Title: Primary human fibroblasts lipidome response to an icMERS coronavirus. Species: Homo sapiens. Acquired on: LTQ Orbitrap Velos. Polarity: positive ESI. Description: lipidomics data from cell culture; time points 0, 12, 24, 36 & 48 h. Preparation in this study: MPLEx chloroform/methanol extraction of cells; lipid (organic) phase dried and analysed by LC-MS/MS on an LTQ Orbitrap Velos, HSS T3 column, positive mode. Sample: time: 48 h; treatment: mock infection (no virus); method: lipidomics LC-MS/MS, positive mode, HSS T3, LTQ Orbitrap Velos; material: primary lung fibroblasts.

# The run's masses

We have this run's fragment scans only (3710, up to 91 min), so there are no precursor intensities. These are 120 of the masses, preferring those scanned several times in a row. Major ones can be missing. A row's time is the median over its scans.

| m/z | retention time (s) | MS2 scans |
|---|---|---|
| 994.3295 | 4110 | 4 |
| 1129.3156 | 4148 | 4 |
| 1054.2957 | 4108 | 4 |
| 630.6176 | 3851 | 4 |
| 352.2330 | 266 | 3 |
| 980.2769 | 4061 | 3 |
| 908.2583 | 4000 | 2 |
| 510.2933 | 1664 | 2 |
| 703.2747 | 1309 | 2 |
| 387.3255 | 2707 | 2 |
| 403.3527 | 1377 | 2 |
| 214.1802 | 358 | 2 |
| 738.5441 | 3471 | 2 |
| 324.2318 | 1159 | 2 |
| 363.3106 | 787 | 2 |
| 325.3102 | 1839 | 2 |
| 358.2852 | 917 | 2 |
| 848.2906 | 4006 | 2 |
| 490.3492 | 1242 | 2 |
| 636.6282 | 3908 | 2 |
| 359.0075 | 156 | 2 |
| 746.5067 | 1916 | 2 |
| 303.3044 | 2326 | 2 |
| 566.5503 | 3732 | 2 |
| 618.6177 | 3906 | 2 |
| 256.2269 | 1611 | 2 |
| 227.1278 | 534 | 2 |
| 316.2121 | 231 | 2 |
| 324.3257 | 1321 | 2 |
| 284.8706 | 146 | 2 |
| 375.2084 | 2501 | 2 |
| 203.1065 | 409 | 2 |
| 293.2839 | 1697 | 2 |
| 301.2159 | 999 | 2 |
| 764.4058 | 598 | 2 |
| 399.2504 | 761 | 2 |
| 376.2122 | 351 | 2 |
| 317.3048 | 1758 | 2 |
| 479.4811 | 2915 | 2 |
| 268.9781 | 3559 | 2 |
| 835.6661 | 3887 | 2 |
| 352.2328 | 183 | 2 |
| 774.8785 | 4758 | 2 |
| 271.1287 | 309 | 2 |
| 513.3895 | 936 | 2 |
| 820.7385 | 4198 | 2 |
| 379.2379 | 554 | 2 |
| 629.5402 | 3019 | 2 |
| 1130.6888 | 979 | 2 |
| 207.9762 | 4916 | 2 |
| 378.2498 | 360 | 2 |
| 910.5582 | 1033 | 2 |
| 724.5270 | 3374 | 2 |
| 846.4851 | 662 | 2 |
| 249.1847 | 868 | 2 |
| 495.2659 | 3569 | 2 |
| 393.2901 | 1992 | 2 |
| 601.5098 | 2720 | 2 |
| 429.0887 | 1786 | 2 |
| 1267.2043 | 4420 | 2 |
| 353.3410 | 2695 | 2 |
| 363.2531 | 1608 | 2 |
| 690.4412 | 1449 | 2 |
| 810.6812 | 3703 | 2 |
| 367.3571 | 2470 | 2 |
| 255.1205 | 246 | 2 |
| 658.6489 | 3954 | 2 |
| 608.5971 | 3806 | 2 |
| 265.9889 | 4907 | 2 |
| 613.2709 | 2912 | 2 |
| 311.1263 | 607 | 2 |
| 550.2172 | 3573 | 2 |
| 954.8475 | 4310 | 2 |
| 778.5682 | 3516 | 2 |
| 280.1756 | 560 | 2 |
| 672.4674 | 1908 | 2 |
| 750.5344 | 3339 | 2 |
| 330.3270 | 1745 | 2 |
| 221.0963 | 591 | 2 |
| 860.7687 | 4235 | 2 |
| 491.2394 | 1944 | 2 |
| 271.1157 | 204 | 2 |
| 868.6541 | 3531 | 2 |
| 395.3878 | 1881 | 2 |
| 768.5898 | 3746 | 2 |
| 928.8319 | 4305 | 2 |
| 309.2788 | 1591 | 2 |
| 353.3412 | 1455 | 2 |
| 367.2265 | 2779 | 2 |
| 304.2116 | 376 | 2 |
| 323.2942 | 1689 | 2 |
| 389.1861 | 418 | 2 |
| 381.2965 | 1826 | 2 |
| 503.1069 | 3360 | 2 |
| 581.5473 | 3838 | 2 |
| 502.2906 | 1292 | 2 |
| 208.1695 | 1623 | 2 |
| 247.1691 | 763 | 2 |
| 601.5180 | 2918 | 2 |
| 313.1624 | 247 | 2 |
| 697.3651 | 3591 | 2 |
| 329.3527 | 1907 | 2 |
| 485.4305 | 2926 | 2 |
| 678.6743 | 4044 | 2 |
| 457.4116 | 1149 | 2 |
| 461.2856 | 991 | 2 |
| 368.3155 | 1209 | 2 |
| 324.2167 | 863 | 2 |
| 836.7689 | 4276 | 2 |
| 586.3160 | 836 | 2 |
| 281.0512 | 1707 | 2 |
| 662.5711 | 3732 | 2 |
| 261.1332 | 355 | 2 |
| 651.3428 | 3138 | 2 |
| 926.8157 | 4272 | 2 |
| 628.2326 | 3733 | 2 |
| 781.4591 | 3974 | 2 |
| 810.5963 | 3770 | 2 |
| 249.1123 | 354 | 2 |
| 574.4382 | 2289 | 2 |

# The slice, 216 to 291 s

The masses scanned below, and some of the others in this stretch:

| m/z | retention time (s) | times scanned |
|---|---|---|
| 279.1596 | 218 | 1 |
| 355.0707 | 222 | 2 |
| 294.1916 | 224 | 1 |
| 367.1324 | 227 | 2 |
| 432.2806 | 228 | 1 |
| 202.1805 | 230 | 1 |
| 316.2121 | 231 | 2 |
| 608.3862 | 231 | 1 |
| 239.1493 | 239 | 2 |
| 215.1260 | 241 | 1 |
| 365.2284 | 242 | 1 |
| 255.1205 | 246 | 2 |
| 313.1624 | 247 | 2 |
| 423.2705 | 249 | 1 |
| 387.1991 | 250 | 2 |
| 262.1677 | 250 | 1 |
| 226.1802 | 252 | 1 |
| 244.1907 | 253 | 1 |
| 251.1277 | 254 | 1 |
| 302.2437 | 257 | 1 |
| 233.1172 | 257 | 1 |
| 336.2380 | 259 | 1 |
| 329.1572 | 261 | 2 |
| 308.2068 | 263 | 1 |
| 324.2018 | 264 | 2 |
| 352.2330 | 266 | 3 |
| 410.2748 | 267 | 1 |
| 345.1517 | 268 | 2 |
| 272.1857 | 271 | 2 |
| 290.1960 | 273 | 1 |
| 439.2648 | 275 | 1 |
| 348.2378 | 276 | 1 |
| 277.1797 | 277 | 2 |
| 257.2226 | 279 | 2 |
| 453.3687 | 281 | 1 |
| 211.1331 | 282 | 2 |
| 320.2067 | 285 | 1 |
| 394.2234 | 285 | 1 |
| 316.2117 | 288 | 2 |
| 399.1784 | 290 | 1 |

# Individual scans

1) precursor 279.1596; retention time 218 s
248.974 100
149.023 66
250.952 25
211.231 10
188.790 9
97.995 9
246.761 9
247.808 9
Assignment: Ion formula probably C16H23O4+.

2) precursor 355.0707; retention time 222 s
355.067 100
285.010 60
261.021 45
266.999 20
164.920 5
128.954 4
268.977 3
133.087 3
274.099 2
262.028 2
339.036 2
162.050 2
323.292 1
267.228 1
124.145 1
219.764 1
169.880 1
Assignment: Likely siloxane background ion.

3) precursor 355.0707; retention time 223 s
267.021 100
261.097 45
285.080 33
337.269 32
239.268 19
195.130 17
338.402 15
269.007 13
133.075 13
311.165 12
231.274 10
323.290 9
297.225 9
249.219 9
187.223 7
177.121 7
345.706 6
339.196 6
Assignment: Likely siloxane background ion. This scan alone may not settle the call.

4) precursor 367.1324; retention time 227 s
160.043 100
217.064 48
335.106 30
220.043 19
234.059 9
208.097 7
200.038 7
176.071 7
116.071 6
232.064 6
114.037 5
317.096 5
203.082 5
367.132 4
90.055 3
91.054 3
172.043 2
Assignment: Likely COC(=O)C(NC(=O)Cc1ccccc1)C1NC(C(=O)O)C(C)(C)S1 (C17H22N2O5S, [M+H]+).
Possible structures for C17H22N2O5S [M+H]+ (probability): COC(=O)C(NC(=O)Cc1ccccc1)C1NC(C(=O)O)C(C)(C)S1 0.72 | not listed 0.28
Peak formulas, by exact mass: 367.132 C17H23N2O5S+ precursor | 335.106 C16H19N2O4S+ (loss of CH4O) | 317.096 C16H17N2O3S+ | 234.059 C12H12NO2S+ | 232.064 C9H14NO4S+ from *C(C(=O)OC)C1NC(C(=O)O)C(C)(C)S1 | 220.043 C11H10NO2S+ | 208.097 C11H14NO3+ from *C(NC(=O)Cc1ccccc1)C(=O)OC | 203.082 C11H11N2O2+ | 200.038 C8H10NO3S+ | 176.071 C10H10NO2+ | 160.043 C6H10NO2S+ from *C1NC(C(=O)O)C(C)(C)S1 | 116.071 C5H10NO2+ | 114.037 C5H8NS+

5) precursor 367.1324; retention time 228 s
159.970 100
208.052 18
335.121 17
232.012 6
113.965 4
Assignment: Tentatively COC(=O)C(NC(=O)Cc1ccccc1)C1NC(C(=O)O)C(C)(C)S1 (C17H22N2O5S, [M+H]+). This scan alone may not settle the call.
Possible structures for C17H22N2O5S [M+H]+ (probability): COC(=O)C(NC(=O)Cc1ccccc1)C1NC(C(=O)O)C(C)(C)S1 0.67 | not listed 0.33
Peak formulas, by exact mass: 159.970 C4H2NO4S+

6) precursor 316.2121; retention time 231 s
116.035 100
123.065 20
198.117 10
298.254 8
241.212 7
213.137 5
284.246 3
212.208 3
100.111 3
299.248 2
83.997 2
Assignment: The ion is C16H30NO5+. This scan alone may not settle the call.

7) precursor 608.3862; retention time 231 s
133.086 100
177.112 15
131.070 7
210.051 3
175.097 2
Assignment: Tentatively HO-PEG13-OH, OCCOCCOCCOCCOCCOCCOCCOCCOCCOCCOCCOCCOCCO (C26H54O14, [M+NH4]+).
Possible structures for C26H54O14 [M+NH4]+ (probability): HO-PEG13-OH, OCCOCCOCCOCCOCCOCCOCCOCCOCCOCCOCCOCCOCCO 0.62 | not listed 0.38
Peak formulas, by exact mass: 177.112 C8H17O4+ | 133.086 C6H13O3+ | 131.070 C6H11O3+

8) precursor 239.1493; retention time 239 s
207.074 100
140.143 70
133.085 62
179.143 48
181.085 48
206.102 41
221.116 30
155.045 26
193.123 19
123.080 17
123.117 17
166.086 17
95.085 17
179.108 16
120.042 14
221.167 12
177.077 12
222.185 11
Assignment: By mass alone: 140.143 C9H18N+. No confident formula. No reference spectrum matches.

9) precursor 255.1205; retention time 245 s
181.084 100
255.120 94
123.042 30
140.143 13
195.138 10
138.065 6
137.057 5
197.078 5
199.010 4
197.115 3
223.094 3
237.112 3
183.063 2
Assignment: Ion formula probably C11H20NaO5+.
Peak formulas, by exact mass: 255.120 C11H20NaO5+ precursor | 197.078 C8H14NaO4+ (loss of C3H6O) | 181.084 C8H14NaO3+ (loss of C3H6O2) | 137.057 C6H10NaO2+ | 123.042 C5H8NaO2+

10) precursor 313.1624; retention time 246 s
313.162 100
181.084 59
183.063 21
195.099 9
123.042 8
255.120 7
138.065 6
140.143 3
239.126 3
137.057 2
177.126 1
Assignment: C14H26NaO6+; most likely C14H26O6 as [M+Na]+. No structure assigned.
Peak formulas, by exact mass: 313.162 C14H26NaO6+ precursor | 255.120 C11H20NaO5+ (loss of C3H6O) | 239.126 C11H20NaO4+ (loss of C3H6O2) | 195.099 C9H16NaO3+ | 183.063 C7H12NaO4+ | 181.084 C8H14NaO3+ | 123.042 C5H8NaO2+

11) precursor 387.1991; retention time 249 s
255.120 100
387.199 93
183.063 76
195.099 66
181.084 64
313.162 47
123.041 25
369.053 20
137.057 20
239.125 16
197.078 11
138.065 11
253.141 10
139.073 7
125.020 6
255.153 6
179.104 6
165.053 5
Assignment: C17H32NaO8+; most likely C17H32O8 as [M+Na]+. No structure assigned.
Peak formulas, by exact mass: 387.199 C17H32NaO8+ precursor | 313.162 C14H26NaO6+ (loss of C3H6O2) | 255.120 C11H20NaO5+ | 253.141 C12H22NaO4+ | 239.125 C11H20NaO4+ | 197.078 C8H14NaO4+ | 195.099 C9H16NaO3+ | 183.063 C7H12NaO4+ | 181.084 C8H14NaO3+ | 179.104 C9H16NaO2+ | 165.053 C7H10NaO3+ | 139.073 C6H12NaO2+ | 137.057 C6H10NaO2+ | 125.020 C4H6NaO3+ | 123.041 C5H8NaO2+

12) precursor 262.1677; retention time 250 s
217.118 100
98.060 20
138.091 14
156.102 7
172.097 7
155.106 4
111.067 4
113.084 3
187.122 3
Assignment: By mass alone: 98.060 C5H8NO+. No confident formula. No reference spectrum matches.

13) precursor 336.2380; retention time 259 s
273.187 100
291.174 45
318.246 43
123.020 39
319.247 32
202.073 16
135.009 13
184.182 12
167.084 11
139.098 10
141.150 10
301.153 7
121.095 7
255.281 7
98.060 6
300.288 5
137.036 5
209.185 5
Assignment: By mass alone: 139.098 C6H11N4+, 98.060 C5H8NO+. No confident formula. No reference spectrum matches.

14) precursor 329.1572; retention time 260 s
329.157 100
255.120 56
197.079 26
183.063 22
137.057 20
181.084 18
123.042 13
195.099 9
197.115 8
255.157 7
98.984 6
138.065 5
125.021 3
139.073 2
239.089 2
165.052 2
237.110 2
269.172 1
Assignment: Neutral losses: C2H2O3 to 255.157, C5H8O4 to 197.115. Candidate ion formulas, none certain: C14H26NaO7+ 0.17. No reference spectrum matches.

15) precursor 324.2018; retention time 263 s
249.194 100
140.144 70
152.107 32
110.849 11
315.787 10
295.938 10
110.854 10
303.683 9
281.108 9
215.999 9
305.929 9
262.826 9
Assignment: By mass alone: 140.144 C9H18N+. Candidate ion formulas, none certain: C14H30NO7+ 0.36. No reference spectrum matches.

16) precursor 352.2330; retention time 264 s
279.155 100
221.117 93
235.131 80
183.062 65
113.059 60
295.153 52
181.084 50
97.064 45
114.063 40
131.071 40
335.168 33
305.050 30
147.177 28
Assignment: The ion is C16H34NO7+. This scan alone may not settle the call. Much of the strong signal is not assigned to this ion.

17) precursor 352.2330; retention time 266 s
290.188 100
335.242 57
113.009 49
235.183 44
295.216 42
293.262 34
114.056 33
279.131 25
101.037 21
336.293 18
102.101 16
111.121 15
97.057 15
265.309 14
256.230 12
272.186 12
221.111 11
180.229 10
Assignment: The ion is C16H34NO7+. This scan alone may not settle the call. Much of the strong signal is not assigned to this ion.

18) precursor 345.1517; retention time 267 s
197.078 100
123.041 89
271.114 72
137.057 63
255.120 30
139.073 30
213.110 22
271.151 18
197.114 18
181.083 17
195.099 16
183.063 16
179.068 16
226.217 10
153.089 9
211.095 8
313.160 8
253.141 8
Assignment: C14H26NaO8+; most likely C14H26O8 as [M+Na]+. No structure assigned.
Peak formulas, by exact mass: 271.151 C12H24NaO5+ (loss of C2H2O3) | 271.114 C11H20NaO6+ (loss of C3H6O2) | 255.120 C11H20NaO5+ (loss of C3H6O3) | 253.141 C12H22NaO4+ (loss of C2H4O4) | 213.110 C9H18NaO4+ | 211.095 C9H16NaO4+ | 197.114 C9H18NaO3+ | 197.078 C8H14NaO4+ | 195.099 C9H16NaO3+ | 183.063 C7H12NaO4+ | 181.083 C8H14NaO3+ | 179.068 C8H12NaO3+ | 153.089 C7H14NaO2+ | 139.073 C6H12NaO2+ | 137.057 C6H10NaO2+ | 123.041 C5H8NaO2+

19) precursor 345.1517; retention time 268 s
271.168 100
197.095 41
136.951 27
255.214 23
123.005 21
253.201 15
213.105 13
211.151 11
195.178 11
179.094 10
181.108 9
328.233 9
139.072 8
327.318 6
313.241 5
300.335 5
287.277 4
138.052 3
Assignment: Ion formula probably C14H26NaO8+. This scan alone may not settle the call. Much of the strong signal is not assigned to this ion.

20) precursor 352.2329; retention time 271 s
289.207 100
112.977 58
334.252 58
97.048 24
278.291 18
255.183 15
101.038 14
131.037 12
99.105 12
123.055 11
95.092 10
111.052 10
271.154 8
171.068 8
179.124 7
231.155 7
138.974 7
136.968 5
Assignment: Ion formula probably C16H34NO7+. This scan alone may not settle the call. Much of the strong signal is not assigned to this ion.

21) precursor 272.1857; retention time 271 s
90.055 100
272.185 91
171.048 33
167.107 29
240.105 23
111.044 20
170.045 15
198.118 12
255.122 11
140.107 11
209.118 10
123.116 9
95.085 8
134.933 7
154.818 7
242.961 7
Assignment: Ion formula probably C14H26NO4+. This ion alone may not settle the call.
Peak formulas, by exact mass: 272.185 C14H26NO4+ precursor | 167.107 C10H15O2+ | 111.044 C6H7O2+ | 95.085 C7H11+

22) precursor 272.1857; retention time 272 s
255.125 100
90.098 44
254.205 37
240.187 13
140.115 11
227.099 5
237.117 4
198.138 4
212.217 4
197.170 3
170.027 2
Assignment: Ion formula probably C14H26NO4+. This scan alone may not settle the call. Much of the strong signal is not assigned to this ion.

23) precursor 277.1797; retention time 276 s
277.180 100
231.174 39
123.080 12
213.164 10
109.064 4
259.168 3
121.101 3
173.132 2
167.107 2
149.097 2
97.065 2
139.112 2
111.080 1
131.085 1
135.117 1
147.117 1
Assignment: C17H25O3+; most likely C17H24O3 as [M+H]+. No structure assigned.
Possible structures for C17H24O3 [M+H]+ (probability): 13-Keto-8(14)-Podocarpen-18-oic acid, CC1(C(=O)O)CCCC2(C)C3CCC(=O)C=C3CCC12 0.47 | CC1(C(=O)O)CCC2C(CCC3=CC(=O)CCC32C)C1 0.04 | CC(C)=C1CC(C)(C(=O)O)C23CCCC12CC(=O)CC3 0.03 | not listed 0.46
Peak formulas, by exact mass: 277.180 C17H25O3+ precursor | 259.168 C17H23O2+ (loss of H2O) | 231.174 C16H23O+ (loss of CH2O2) | 213.164 C16H21+ (loss of CH2O2 + H2O) | 173.132 C13H17+ | 167.107 C10H15O2+ | 149.097 C10H13O+ | 123.080 C8H11O+ | 121.101 C9H13+ | 109.064 C7H9O+ | 97.065 C6H9O+

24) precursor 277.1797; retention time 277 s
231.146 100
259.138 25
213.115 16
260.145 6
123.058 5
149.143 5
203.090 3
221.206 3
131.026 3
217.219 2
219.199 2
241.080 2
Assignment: The ion is C17H25O3+. This scan alone may not settle the call. Much of the strong signal is not assigned to this ion.

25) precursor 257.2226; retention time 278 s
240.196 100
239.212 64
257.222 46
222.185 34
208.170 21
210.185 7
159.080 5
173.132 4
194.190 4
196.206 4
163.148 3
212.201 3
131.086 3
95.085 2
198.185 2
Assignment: C14H29N2O2+; most likely C14H28N2O2 as [M+H]+. No structure assigned.
Possible structures for C14H28N2O2 [M+H]+ (probability): CNC(=O)CCCCCCCCCCCC(N)=O (in silico) 0.20 | not listed 0.80
Peak formulas, by exact mass: 257.222 C14H29N2O2+ precursor | 240.196 C14H26NO2+ (loss of NH3) | 239.212 C14H27N2O+ (loss of H2O) | 222.185 C14H24NO+ (loss of H2O + NH3) | 210.185 C13H24NO+ (loss of CH5NO) | 208.170 C13H22NO+

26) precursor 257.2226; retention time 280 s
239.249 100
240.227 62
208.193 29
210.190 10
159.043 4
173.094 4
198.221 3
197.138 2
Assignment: Ion formula probably C14H29N2O2+. This scan alone may not settle the call. Much of the strong signal is not assigned to this ion.

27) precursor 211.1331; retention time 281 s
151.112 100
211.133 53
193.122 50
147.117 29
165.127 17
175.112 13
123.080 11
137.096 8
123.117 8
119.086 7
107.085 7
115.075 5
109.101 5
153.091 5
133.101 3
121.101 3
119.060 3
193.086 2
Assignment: C12H19O3+; most likely C12H18O3 as [M+H]+. No structure assigned.
Possible structures for C12H18O3 [M+H]+ (probability): Jasmonic acid, CCC=CCC1C(=O)CCC1CC(=O)O 0.24 | 9-ethyl-6,12-dioxatricyclo[7.2.1.01,7]dodecan-5-one, CCC12CCC3(CCCC(=O)OC3C1)O2 0.09 | 4a,7,7-trimethyl-4,6,8,8a-tetrahydro-3H-chromene-2,5-dione, CC1(C)CC(=O)C2(C)CCC(=O)OC2C1 0.04 | 2,5'-dimethyl-5'-vinylhexahydro-2,2'-bifuran-5(2h)-one, C=CC1(C)CCC(C2(C)CCC(=O)O2)O1 0.03 | not listed 0.60
Peak formulas, by exact mass: 211.133 C12H19O3+ precursor | 193.122 C12H17O2+ (loss of H2O) | 175.112 C12H15O+ (loss of 2 H2O) | 165.127 C11H17O+ (loss of CH2O2) | 153.091 C9H13O2+ (loss of C3H6O) | 151.112 C10H15O+ (loss of C2H4O2) | 147.117 C11H15+ (loss of CH2O2 + H2O) | 137.096 C9H13O+ (loss of C3H6O2) | 123.117 C9H15+ (loss of C3H4O3) | 123.080 C8H11O+ (loss of C4H8O2) | 119.086 C9H11+ (loss of C3H8O3) | 115.075 C6H11O2+ (loss of C6H8O) | 109.101 C8H13+ | 107.085 C8H11+

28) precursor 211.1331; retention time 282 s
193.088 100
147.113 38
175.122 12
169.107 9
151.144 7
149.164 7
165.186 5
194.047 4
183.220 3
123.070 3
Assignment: The ion is C12H19O3+. This scan alone may not settle the call. Much of the strong signal is not assigned to this ion.

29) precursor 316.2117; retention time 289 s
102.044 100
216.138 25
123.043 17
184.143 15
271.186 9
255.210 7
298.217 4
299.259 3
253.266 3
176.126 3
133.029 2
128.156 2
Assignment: The ion is C16H30NO5+. This scan alone may not settle the call. Much of the strong signal is not assigned to this ion.

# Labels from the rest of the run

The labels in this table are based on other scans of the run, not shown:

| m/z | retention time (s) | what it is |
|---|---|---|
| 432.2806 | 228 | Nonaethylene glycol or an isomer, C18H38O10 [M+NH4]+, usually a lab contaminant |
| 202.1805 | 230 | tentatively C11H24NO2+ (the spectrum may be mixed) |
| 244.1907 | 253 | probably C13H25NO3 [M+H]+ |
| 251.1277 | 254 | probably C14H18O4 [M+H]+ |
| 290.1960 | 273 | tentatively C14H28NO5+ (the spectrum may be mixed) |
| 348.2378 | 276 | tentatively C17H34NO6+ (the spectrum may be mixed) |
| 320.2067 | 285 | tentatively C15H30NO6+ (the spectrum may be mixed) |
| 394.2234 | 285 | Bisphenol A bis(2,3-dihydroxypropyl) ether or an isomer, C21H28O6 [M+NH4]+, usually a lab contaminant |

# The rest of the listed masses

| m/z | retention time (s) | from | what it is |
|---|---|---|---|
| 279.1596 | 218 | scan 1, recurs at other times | tentatively C16H23O4+ (perhaps background, or a peak's tail) |
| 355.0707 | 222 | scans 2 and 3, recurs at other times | probably a siloxane background ion (perhaps background, or a peak's tail) |
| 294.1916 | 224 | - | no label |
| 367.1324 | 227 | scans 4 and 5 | likely COC(=O)C(NC(=O)Cc1ccccc1)C1NC(C(=O)O)C(C)(C)S1, C17H22N2O5S [M+H]+ |
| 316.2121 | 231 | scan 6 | probably C16H30NO5+ |
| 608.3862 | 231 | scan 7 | tentatively HO-PEG13-OH, C26H54O14 [M+NH4]+, usually a lab contaminant |
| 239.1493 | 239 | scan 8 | no label |
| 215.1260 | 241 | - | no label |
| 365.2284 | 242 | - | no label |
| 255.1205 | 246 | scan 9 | tentatively C11H20NaO5+ |
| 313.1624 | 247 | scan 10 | probably C14H26O6 [M+Na]+ |
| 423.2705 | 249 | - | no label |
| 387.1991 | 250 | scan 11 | probably C17H32O8 [M+Na]+ |
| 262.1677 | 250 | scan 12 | no label |
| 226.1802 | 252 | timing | probably [M+H-H2O]+ of the molecule that gives 244.1907 (C13H25NO3) |
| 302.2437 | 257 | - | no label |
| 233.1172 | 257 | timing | probably [M+H-H2O]+ of the molecule that gives 251.1277 (C14H18O4) |
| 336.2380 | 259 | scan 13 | no label |
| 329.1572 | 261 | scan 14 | no label |
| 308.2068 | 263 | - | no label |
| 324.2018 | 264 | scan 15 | no label |
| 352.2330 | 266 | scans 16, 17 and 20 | probably C16H34NO7+ (the spectrum may be mixed) |
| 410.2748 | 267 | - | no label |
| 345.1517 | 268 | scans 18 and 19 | probably C14H26O8 [M+Na]+ |
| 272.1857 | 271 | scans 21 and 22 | tentatively C14H26NO4+ |
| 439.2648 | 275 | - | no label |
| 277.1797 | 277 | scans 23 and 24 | probably C17H24O3 [M+H]+ |
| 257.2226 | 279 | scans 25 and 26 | probably C14H28N2O2 [M+H]+ |
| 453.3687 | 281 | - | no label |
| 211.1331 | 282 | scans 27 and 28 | probably C12H18O3 [M+H]+ |
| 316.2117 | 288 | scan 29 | probably C16H30NO5+ (the spectrum may be mixed) |
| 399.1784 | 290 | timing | probably [M+Na]+ of the molecule that gives 394.2234 (Bisphenol A bis(2,3-dihydroxypropyl) ether or an isomer), usually a lab contaminant |

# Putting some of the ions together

- At 253 s, 2 masses probably come from one molecule, C13H25NO3: 244.1907 [M+H]+ and 226.1802 [M+H-H2O]+.
- At 254 s, 2 masses probably come from one molecule, C14H18O4: 251.1277 [M+H]+ and 233.1172 [M+H-H2O]+.
- At 285 s, 2 masses probably come from one molecule, Bisphenol A bis(2,3-dihydroxypropyl) ether or an isomer (C21H28O6), usually a lab contaminant: 394.2234 [M+NH4]+ and 399.1784 [M+Na]+.